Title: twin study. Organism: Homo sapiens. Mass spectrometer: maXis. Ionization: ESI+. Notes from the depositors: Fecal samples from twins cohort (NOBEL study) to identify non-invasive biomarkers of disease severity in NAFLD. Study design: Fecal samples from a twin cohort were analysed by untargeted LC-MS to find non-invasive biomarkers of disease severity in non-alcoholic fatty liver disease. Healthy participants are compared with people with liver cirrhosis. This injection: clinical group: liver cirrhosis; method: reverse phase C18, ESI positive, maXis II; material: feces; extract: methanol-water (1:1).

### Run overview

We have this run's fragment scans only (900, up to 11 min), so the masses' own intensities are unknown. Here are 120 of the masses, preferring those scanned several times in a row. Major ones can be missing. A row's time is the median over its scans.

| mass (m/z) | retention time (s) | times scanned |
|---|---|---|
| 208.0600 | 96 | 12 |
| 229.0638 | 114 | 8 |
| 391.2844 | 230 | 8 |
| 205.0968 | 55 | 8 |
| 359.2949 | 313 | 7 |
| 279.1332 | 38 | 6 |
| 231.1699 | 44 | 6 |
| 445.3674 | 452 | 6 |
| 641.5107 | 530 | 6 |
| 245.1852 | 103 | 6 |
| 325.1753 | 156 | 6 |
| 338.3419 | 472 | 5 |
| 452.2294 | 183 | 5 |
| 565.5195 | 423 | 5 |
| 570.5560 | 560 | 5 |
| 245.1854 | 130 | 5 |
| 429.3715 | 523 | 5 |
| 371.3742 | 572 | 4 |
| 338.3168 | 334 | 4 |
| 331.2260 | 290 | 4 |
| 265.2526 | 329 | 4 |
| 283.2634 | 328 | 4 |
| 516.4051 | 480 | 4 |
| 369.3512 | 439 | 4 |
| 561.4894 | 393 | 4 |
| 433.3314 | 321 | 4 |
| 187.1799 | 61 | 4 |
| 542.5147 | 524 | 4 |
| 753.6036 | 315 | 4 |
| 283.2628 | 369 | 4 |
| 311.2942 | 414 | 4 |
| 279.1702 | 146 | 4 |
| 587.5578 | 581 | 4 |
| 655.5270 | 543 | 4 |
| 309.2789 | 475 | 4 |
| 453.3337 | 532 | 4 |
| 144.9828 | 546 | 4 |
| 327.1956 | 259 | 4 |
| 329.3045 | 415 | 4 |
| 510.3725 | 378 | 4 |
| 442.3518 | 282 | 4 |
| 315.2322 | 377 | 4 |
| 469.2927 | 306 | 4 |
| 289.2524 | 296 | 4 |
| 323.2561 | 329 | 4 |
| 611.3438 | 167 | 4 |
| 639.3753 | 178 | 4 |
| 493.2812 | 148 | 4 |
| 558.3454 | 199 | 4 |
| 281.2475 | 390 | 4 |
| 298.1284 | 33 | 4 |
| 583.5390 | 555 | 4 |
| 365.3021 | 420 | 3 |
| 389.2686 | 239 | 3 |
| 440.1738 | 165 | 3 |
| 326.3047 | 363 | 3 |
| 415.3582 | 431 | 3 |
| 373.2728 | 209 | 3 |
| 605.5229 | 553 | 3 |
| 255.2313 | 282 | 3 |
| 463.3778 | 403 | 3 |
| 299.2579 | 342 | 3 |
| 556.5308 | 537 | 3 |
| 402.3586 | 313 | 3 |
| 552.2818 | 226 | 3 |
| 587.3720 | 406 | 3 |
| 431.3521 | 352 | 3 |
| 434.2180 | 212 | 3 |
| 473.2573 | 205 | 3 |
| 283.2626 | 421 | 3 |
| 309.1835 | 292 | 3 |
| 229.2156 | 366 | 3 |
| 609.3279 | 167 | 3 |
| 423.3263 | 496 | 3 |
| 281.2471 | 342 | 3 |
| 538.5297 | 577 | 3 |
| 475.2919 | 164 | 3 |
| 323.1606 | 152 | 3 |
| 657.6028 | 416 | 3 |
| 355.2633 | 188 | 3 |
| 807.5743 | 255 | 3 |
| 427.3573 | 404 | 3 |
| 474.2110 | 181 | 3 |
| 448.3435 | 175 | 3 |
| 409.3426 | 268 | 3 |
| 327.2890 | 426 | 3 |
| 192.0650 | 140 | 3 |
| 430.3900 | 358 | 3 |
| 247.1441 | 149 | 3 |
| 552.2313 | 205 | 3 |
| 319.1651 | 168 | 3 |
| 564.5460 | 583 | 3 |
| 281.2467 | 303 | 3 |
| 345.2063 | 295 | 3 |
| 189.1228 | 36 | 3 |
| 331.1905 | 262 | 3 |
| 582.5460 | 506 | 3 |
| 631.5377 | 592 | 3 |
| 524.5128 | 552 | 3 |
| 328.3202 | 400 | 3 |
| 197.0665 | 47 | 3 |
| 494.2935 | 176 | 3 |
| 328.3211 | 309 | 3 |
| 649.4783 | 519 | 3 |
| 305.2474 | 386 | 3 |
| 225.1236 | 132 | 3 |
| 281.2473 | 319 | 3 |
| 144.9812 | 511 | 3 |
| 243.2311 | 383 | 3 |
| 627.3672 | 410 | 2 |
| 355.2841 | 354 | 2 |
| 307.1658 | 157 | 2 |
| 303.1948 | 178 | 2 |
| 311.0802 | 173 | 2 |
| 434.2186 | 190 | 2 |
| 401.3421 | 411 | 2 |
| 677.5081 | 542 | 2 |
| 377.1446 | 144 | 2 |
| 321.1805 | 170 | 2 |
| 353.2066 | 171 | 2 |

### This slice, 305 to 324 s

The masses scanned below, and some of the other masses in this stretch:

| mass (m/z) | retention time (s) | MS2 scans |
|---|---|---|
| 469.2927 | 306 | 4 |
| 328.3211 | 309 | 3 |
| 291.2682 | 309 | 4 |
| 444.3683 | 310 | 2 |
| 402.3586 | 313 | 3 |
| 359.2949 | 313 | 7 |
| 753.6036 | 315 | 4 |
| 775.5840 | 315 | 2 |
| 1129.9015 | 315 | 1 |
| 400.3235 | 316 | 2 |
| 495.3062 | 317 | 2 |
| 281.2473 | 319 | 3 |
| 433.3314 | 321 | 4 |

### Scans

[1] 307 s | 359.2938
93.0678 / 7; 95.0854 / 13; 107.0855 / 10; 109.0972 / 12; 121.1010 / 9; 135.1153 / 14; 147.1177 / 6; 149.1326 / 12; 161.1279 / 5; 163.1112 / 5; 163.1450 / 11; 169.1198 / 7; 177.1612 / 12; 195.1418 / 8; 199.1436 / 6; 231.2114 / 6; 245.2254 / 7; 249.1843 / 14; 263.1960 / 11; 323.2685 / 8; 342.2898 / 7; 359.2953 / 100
Composition C24H39O2+; not identified further. This scan alone may not settle the call.

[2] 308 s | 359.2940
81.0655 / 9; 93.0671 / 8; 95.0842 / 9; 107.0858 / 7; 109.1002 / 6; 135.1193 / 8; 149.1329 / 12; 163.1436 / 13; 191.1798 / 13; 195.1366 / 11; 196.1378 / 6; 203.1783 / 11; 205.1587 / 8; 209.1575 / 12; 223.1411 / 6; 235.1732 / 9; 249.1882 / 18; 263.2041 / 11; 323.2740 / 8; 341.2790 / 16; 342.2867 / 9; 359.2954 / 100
Composition C24H39O2+; not identified further.

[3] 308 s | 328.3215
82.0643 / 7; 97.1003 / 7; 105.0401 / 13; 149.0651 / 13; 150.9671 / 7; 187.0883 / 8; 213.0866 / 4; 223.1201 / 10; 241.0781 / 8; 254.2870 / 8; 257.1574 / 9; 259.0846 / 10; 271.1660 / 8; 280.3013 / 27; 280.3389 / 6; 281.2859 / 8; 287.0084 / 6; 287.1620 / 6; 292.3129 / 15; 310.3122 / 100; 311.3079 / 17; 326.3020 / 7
Composition C20H42NO2+; not identified further.

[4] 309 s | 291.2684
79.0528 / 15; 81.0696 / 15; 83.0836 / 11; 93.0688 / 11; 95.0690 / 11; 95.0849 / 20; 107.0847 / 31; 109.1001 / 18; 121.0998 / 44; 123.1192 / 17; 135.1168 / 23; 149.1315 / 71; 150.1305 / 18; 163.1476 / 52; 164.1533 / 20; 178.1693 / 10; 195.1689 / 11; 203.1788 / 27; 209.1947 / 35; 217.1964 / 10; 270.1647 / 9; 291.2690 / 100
C20H35O+; most likely C20H34O as [M+H]+. No structure assigned. Estimated probability 0.85.
Peak formulas, by exact mass:
  81.0696 = C6H9+
  93.0688 = C7H9+
  95.0849 = C7H11+
  107.0847 = C8H11+
  109.1001 = C8H13+
  121.0998 = C9H13+
  135.1168 = C10H15+
  149.1315 = C11H17+
  163.1476 = C12H19+
  203.1788 = C15H23+ loss of C5H12O
  291.2690 = precursor

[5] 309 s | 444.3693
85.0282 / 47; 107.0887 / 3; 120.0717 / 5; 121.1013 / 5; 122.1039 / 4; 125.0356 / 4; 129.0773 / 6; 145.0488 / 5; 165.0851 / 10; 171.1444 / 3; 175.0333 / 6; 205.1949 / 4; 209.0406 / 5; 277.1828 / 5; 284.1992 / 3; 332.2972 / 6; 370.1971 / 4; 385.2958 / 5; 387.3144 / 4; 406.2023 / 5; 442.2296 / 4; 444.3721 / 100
Candidate ion formulas, none certain: C25H50NO5+, score 0.27. By mass alone: 121.1013 C9H13+, 85.0282 C4H5O2+.

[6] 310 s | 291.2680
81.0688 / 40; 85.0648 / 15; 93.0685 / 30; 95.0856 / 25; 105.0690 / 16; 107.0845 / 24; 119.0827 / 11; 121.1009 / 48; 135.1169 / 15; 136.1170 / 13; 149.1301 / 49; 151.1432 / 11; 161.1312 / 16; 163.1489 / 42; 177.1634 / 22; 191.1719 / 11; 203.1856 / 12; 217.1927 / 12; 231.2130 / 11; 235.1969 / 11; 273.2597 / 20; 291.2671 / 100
C20H35O+; most likely C20H34O as [M+H]+. No structure assigned.

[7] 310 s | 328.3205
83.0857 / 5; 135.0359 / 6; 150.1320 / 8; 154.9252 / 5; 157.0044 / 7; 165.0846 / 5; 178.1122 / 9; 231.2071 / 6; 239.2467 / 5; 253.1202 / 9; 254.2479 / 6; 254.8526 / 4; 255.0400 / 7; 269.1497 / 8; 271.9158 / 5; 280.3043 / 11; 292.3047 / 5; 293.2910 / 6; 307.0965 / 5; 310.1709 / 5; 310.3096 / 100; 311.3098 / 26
Composition C20H42NO2+; not identified further. Estimated probability 0.98.
Peak formulas, by exact mass:
  83.0857 = C6H11+
  254.2479 = C16H32NO+ loss of C4H10O
  310.3096 = C20H40NO+ loss of H2O

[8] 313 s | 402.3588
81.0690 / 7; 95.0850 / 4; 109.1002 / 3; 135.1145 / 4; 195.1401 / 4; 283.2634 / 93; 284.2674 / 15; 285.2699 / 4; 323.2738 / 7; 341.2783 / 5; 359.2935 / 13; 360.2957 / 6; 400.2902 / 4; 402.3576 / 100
[M]+ of C23H48NO4; a weak lead is 2-hexadecanoyloxyethyl-bis(2-hydroxyethyl)-methylazanium, CCCCCCCCCCCCCCCC(=O)OCC[N+](C)(CCO)CCO or something close to it. This scan alone may not settle the call. Estimated probability 0.64.
Peak formulas, by exact mass:
  81.0690 = C6H9+
  95.0850 = C7H11+
  283.2634 = C18H35O2+
  402.3576 = precursor

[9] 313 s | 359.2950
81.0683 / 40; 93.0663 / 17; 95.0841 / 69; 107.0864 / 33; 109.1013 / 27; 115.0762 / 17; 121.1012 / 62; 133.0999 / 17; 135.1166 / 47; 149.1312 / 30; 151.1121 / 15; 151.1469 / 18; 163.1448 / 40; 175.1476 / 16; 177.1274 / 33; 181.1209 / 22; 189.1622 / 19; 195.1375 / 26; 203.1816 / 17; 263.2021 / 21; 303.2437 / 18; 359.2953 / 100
Composition C24H39O2+; not identified further. Estimated probability 0.97. Likely class: Steroids and steroid derivatives.
Peak formulas, by exact mass:
  95.0841 = C7H11+
  109.1013 = C8H13+
  121.1012 = C9H13+
  133.0999 = C10H13+
  135.1166 = C10H15+
  149.1312 = C11H17+
  151.1121 = C10H15O+
  151.1469 = C11H19+
  175.1476 = C13H19+
  177.1274 = C12H17O+
  181.1209 = C11H17O2+
  189.1622 = C14H21+
  195.1375 = C12H19O2+
  359.2953 = precursor

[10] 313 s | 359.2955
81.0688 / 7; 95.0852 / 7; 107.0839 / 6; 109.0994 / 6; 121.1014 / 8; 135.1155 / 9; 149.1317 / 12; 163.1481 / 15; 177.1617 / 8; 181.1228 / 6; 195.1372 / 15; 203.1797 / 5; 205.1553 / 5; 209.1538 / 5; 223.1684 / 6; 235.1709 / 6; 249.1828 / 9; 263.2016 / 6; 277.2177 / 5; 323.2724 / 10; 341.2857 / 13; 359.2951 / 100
Tentatively Lithocholic acid, CC(CCC(=O)O)C1CCC2C3CCC4CC(O)CCC4(C)C3CCC12C (C24H40O3, [M+H-H2O]+). Estimated probability 0.52. Likely class: Steroids and steroid derivatives.
Candidates for C24H40O3 [M+H-H2O]+, with the chance of each:
  Lithocholic acid, CC(CCC(=O)O)C1CCC2C3CCC4CC(O)CCC4(C)C3CCC12C 0.52
  CC(CCC(=O)O)C1CCC2C3CCC4(O)CCCCC4(C)C3CCC12C 0.04
  CC(CCC(=O)O)C1CCC2C3CCC4CCCC(O)C4(C)C3CCC12C 0.04
  not listed 0.40
Peak formulas, by exact mass:
  81.0688 = C6H9+
  95.0852 = C7H11+
  121.1014 = C9H13+
  135.1155 = C10H15+
  149.1317 = C11H17+
  163.1481 = C12H19+
  181.1228 = C11H17O2+
  195.1372 = C12H19O2+
  203.1797 = C15H23+
  209.1538 = C13H21O2+
  223.1684 = C14H23O2+
  249.1828 = C16H25O2+
  323.2724 = C24H35+ loss of 2 H2O
  359.2951 = precursor

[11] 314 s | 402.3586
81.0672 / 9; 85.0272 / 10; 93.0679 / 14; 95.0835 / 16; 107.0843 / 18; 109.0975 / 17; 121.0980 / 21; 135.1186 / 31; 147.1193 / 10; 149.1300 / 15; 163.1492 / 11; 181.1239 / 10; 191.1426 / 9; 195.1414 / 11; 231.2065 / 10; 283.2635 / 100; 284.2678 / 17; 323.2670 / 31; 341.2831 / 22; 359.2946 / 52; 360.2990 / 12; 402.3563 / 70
Composition C23H48NO4+; not identified further. This scan alone may not settle the call. Much of the strong signal is not assigned to this ion.

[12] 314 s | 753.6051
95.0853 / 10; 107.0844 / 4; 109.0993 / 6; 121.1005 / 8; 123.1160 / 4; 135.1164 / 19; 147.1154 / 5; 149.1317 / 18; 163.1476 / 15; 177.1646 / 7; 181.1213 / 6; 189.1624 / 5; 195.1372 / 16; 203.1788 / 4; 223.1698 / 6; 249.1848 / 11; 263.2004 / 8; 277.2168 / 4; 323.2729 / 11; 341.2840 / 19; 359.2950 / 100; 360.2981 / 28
Comes out with scan 10, and together they fit one molecule, C24H40O3, as [M+H-H2O]+ there and [2M+H]+ here. The ion is then C48H81O6+.
Peak formulas, by exact mass:
  95.0853 = C7H11+
  107.0844 = C8H11+
  121.1005 = C9H13+
  123.1160 = C9H15+
  135.1164 = C10H15+
  147.1154 = C11H15+
  149.1317 = C11H17+
  163.1476 = C12H19+
  181.1213 = C11H17O2+
  189.1624 = C14H21+
  195.1372 = C12H19O2+
  203.1788 = C15H23+
  223.1698 = C14H23O2+
  249.1848 = C16H25O2+
  263.2004 = C17H27O2+
  277.2168 = C18H29O2+
  323.2729 = C24H35+
  341.2840 = C24H37O+
  359.2950 = C24H39O2+

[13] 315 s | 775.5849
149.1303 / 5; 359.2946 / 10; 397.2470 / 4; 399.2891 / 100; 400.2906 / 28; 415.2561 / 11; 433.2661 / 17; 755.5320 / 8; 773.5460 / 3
Appears at about the same time as scan 10, and together they fit one molecule, C24H40O3, as [M+H-H2O]+ there and [2M+Na]+ here. So this ion is probably C48H80NaO6+.
Peak formulas, by exact mass:
  359.2946 = C24H39O2+
  399.2891 = C26H39O3+

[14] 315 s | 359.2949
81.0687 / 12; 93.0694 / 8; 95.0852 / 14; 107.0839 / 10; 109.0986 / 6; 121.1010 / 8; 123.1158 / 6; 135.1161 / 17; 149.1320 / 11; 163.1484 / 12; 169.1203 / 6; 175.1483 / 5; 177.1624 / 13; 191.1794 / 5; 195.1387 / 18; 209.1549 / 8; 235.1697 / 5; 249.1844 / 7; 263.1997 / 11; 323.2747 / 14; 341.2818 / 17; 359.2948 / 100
Tentatively Lithocholic acid, CC(CCC(=O)O)C1CCC2C3CCC4CC(O)CCC4(C)C3CCC12C (C24H40O3, [M+H-H2O]+). Estimated probability 0.52. Likely class: Steroids and steroid derivatives.
Candidates for C24H40O3 [M+H-H2O]+, with the chance of each:
  Lithocholic acid, CC(CCC(=O)O)C1CCC2C3CCC4CC(O)CCC4(C)C3CCC12C 0.52
  CC(CCC(=O)O)C1CCC2C3CCC4(O)CCCCC4(C)C3CCC12C 0.04
  CC(CCC(=O)O)C1CCC2C3CCC4CCCC(O)C4(C)C3CCC12C 0.04
  not listed 0.40
Peak formulas, by exact mass:
  81.0687 = C6H9+
  93.0694 = C7H9+
  95.0852 = C7H11+
  121.1010 = C9H13+
  123.1158 = C9H15+
  135.1161 = C10H15+
  149.1320 = C11H17+
  163.1484 = C12H19+
  175.1483 = C13H19+
  177.1624 = C13H21+
  191.1794 = C14H23+
  235.1697 = C15H23O2+
  249.1844 = C16H25O2+
  263.1997 = C17H27O2+ loss of C7H12
  341.2818 = C24H37O+ loss of H2O
  359.2948 = precursor

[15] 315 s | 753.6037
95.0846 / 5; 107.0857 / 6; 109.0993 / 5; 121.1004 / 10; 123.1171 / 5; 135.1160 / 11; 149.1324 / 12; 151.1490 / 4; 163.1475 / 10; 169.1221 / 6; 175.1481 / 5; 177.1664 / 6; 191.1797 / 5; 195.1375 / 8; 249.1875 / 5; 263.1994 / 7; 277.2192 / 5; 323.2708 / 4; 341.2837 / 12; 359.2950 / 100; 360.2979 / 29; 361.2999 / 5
Elutes with scan 10, and together they fit one molecule, C24H40O3, as [M+H-H2O]+ there and [2M+H]+ here. The ion is then C48H81O6+.
Peak formulas, by exact mass:
  95.0846 = C7H11+
  107.0857 = C8H11+
  121.1004 = C9H13+
  123.1171 = C9H15+
  135.1160 = C10H15+
  149.1324 = C11H17+
  163.1475 = C12H19+
  169.1221 = C10H17O2+
  175.1481 = C13H19+
  191.1797 = C14H23+
  195.1375 = C12H19O2+
  263.1994 = C17H27O2+
  323.2708 = C24H35+
  341.2837 = C24H37O+
  359.2950 = C24H39O2+

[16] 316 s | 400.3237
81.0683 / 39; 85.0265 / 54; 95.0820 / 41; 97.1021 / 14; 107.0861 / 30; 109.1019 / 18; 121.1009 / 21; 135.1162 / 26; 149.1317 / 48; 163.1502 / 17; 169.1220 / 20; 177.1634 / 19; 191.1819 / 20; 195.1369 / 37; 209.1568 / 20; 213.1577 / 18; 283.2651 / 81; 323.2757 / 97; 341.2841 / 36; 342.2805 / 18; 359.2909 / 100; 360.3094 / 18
By mass alone: 169.1220 C10H17O2+, 149.1317 C11H17+, 135.1162 C10H15+, 121.1009 C9H13+, 107.0861 C8H11+.

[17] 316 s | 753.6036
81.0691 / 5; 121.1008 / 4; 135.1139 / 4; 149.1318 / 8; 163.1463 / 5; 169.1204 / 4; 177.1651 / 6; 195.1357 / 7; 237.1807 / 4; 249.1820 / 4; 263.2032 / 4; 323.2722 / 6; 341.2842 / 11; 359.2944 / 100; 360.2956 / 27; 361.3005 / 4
Elutes with scan 10, and together they fit one molecule, C24H40O3, as [M+H-H2O]+ there and [2M+H]+ here. So this ion is probably C48H81O6+.
Peak formulas, by exact mass:
  81.0691 = C6H9+
  121.1008 = C9H13+
  149.1318 = C11H17+
  323.2722 = C24H35+
  341.2842 = C24H37O+
  359.2944 = C24H39O2+

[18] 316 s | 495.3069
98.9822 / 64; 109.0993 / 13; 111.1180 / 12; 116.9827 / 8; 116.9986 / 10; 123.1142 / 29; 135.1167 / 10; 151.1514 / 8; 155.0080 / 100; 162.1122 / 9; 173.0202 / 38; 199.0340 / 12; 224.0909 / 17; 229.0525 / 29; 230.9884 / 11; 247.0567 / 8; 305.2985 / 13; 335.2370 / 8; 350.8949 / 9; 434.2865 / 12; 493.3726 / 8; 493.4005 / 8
Best ion formula, uncertain: C24H48O8P+. This scan alone may not settle the call. Much of the strong signal is not assigned to this ion.

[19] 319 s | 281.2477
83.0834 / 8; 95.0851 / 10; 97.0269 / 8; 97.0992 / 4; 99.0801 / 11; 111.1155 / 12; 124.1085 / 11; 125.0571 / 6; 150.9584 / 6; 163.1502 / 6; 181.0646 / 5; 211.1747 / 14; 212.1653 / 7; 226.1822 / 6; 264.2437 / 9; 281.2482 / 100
Best ion formula, uncertain: C18H33O2+.

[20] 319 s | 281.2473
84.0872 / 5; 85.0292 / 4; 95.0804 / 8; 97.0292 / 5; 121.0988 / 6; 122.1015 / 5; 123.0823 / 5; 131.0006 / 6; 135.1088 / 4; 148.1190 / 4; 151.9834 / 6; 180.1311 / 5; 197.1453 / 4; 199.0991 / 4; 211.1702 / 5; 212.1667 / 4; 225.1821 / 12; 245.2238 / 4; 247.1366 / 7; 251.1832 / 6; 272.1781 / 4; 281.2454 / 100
Best ion formula, uncertain: C18H33O2+.

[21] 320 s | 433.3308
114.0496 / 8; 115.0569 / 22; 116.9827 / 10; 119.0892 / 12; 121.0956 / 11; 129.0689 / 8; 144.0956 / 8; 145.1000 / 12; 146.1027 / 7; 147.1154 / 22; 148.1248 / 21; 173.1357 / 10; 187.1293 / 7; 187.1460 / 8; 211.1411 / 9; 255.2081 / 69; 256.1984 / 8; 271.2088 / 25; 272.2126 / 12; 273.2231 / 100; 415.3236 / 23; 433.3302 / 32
Composition C27H45O4+; not identified further.

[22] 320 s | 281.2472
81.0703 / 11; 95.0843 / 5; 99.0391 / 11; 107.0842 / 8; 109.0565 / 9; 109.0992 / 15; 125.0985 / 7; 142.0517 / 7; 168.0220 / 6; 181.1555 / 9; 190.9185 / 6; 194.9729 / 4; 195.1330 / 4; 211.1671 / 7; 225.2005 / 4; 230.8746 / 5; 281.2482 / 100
C18H33O2+; most likely C18H32O2 as [M+H]+. No structure assigned.

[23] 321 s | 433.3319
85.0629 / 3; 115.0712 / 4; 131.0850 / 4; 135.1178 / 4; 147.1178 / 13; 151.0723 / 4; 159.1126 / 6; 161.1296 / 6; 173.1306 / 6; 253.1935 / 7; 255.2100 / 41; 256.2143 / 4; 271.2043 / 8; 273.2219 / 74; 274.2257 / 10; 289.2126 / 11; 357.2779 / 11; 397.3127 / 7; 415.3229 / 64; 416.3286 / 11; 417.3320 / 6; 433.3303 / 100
Composition C27H45O4+; not identified further. This scan alone may not settle the call. Estimated probability 0.97.
Candidates for C27H44O4 [M+H]+, with the chance of each:
  CC1COC(C2(O)OC3CC4C5CCC6CC(O)CCC6(C)C5CCC4(C)C3C2C)C1 0.20
  CC1COC2(OC3CC4C5CCC6CC(O)CCC6(C)C5CCC4(C)C3C2C)C1CO 0.09
  Barbourgenin, CC1C2C(CC3C4CCC5CC(O)CCC5(C)C4CCC32C)OC12CCC(CO)CO2 0.04
  CC1COC2(OC3CC4C5CCC6CC(O)CCC6(C)C5CCC4(C)C3C2C)C(O)C1 0.03
  not listed 0.64
Peak formulas, by exact mass:
  131.0850 = C10H11+
  255.2100 = C19H27+
  271.2043 = C19H27O+
  273.2219 = C19H29O+
  357.2779 = C24H37O2+ loss of C3H8O2
  433.3303 = precursor

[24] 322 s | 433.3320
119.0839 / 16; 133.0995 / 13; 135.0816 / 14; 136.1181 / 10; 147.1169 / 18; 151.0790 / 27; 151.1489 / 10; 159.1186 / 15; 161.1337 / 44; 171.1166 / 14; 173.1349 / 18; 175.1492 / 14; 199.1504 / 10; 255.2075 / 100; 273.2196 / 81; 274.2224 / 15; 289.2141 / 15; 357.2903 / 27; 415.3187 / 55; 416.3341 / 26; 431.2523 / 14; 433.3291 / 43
Best ion formula, uncertain: C27H45O4+. This scan alone may not settle the call.

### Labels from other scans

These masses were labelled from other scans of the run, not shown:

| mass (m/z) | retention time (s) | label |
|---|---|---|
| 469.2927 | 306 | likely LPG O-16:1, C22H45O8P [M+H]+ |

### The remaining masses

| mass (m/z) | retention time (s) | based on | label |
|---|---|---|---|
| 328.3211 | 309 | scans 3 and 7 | probably C20H42NO2+ |
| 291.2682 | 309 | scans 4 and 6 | probably C20H34O [M+H]+ |
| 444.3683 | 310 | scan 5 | unknown |
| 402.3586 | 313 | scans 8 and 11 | tentatively 2-hexadecanoyloxyethyl-bis(2-hydroxyethyl)-methylazanium or an isomer, C23H48NO4 [M]+, usually a lab contaminant |
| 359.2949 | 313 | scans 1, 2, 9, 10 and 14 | tentatively Lithocholic acid, C24H40O3 [M+H-H2O]+ |
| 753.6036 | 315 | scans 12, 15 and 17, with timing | probably [2M+H]+ of the molecule that gives 359.2949 (tentatively Lithocholic acid) |
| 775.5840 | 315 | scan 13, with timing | probably [2M+Na]+ of the molecule that gives 359.2949 (tentatively Lithocholic acid) |
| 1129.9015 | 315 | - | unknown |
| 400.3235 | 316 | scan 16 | unknown |
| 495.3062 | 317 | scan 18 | tentatively C24H48O8P+ (the spectrum may be mixed) |
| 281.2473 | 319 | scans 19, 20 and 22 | probably C18H32O2 [M+H]+ |
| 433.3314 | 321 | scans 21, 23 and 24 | probably C27H45O4+ |

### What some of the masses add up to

- At 313 s, 3 masses probably come from one molecule, tentatively Lithocholic acid (C24H40O3): 359.2949 [M+H-H2O]+, 753.6036 [2M+H]+ and 775.5840 [2M+Na]+.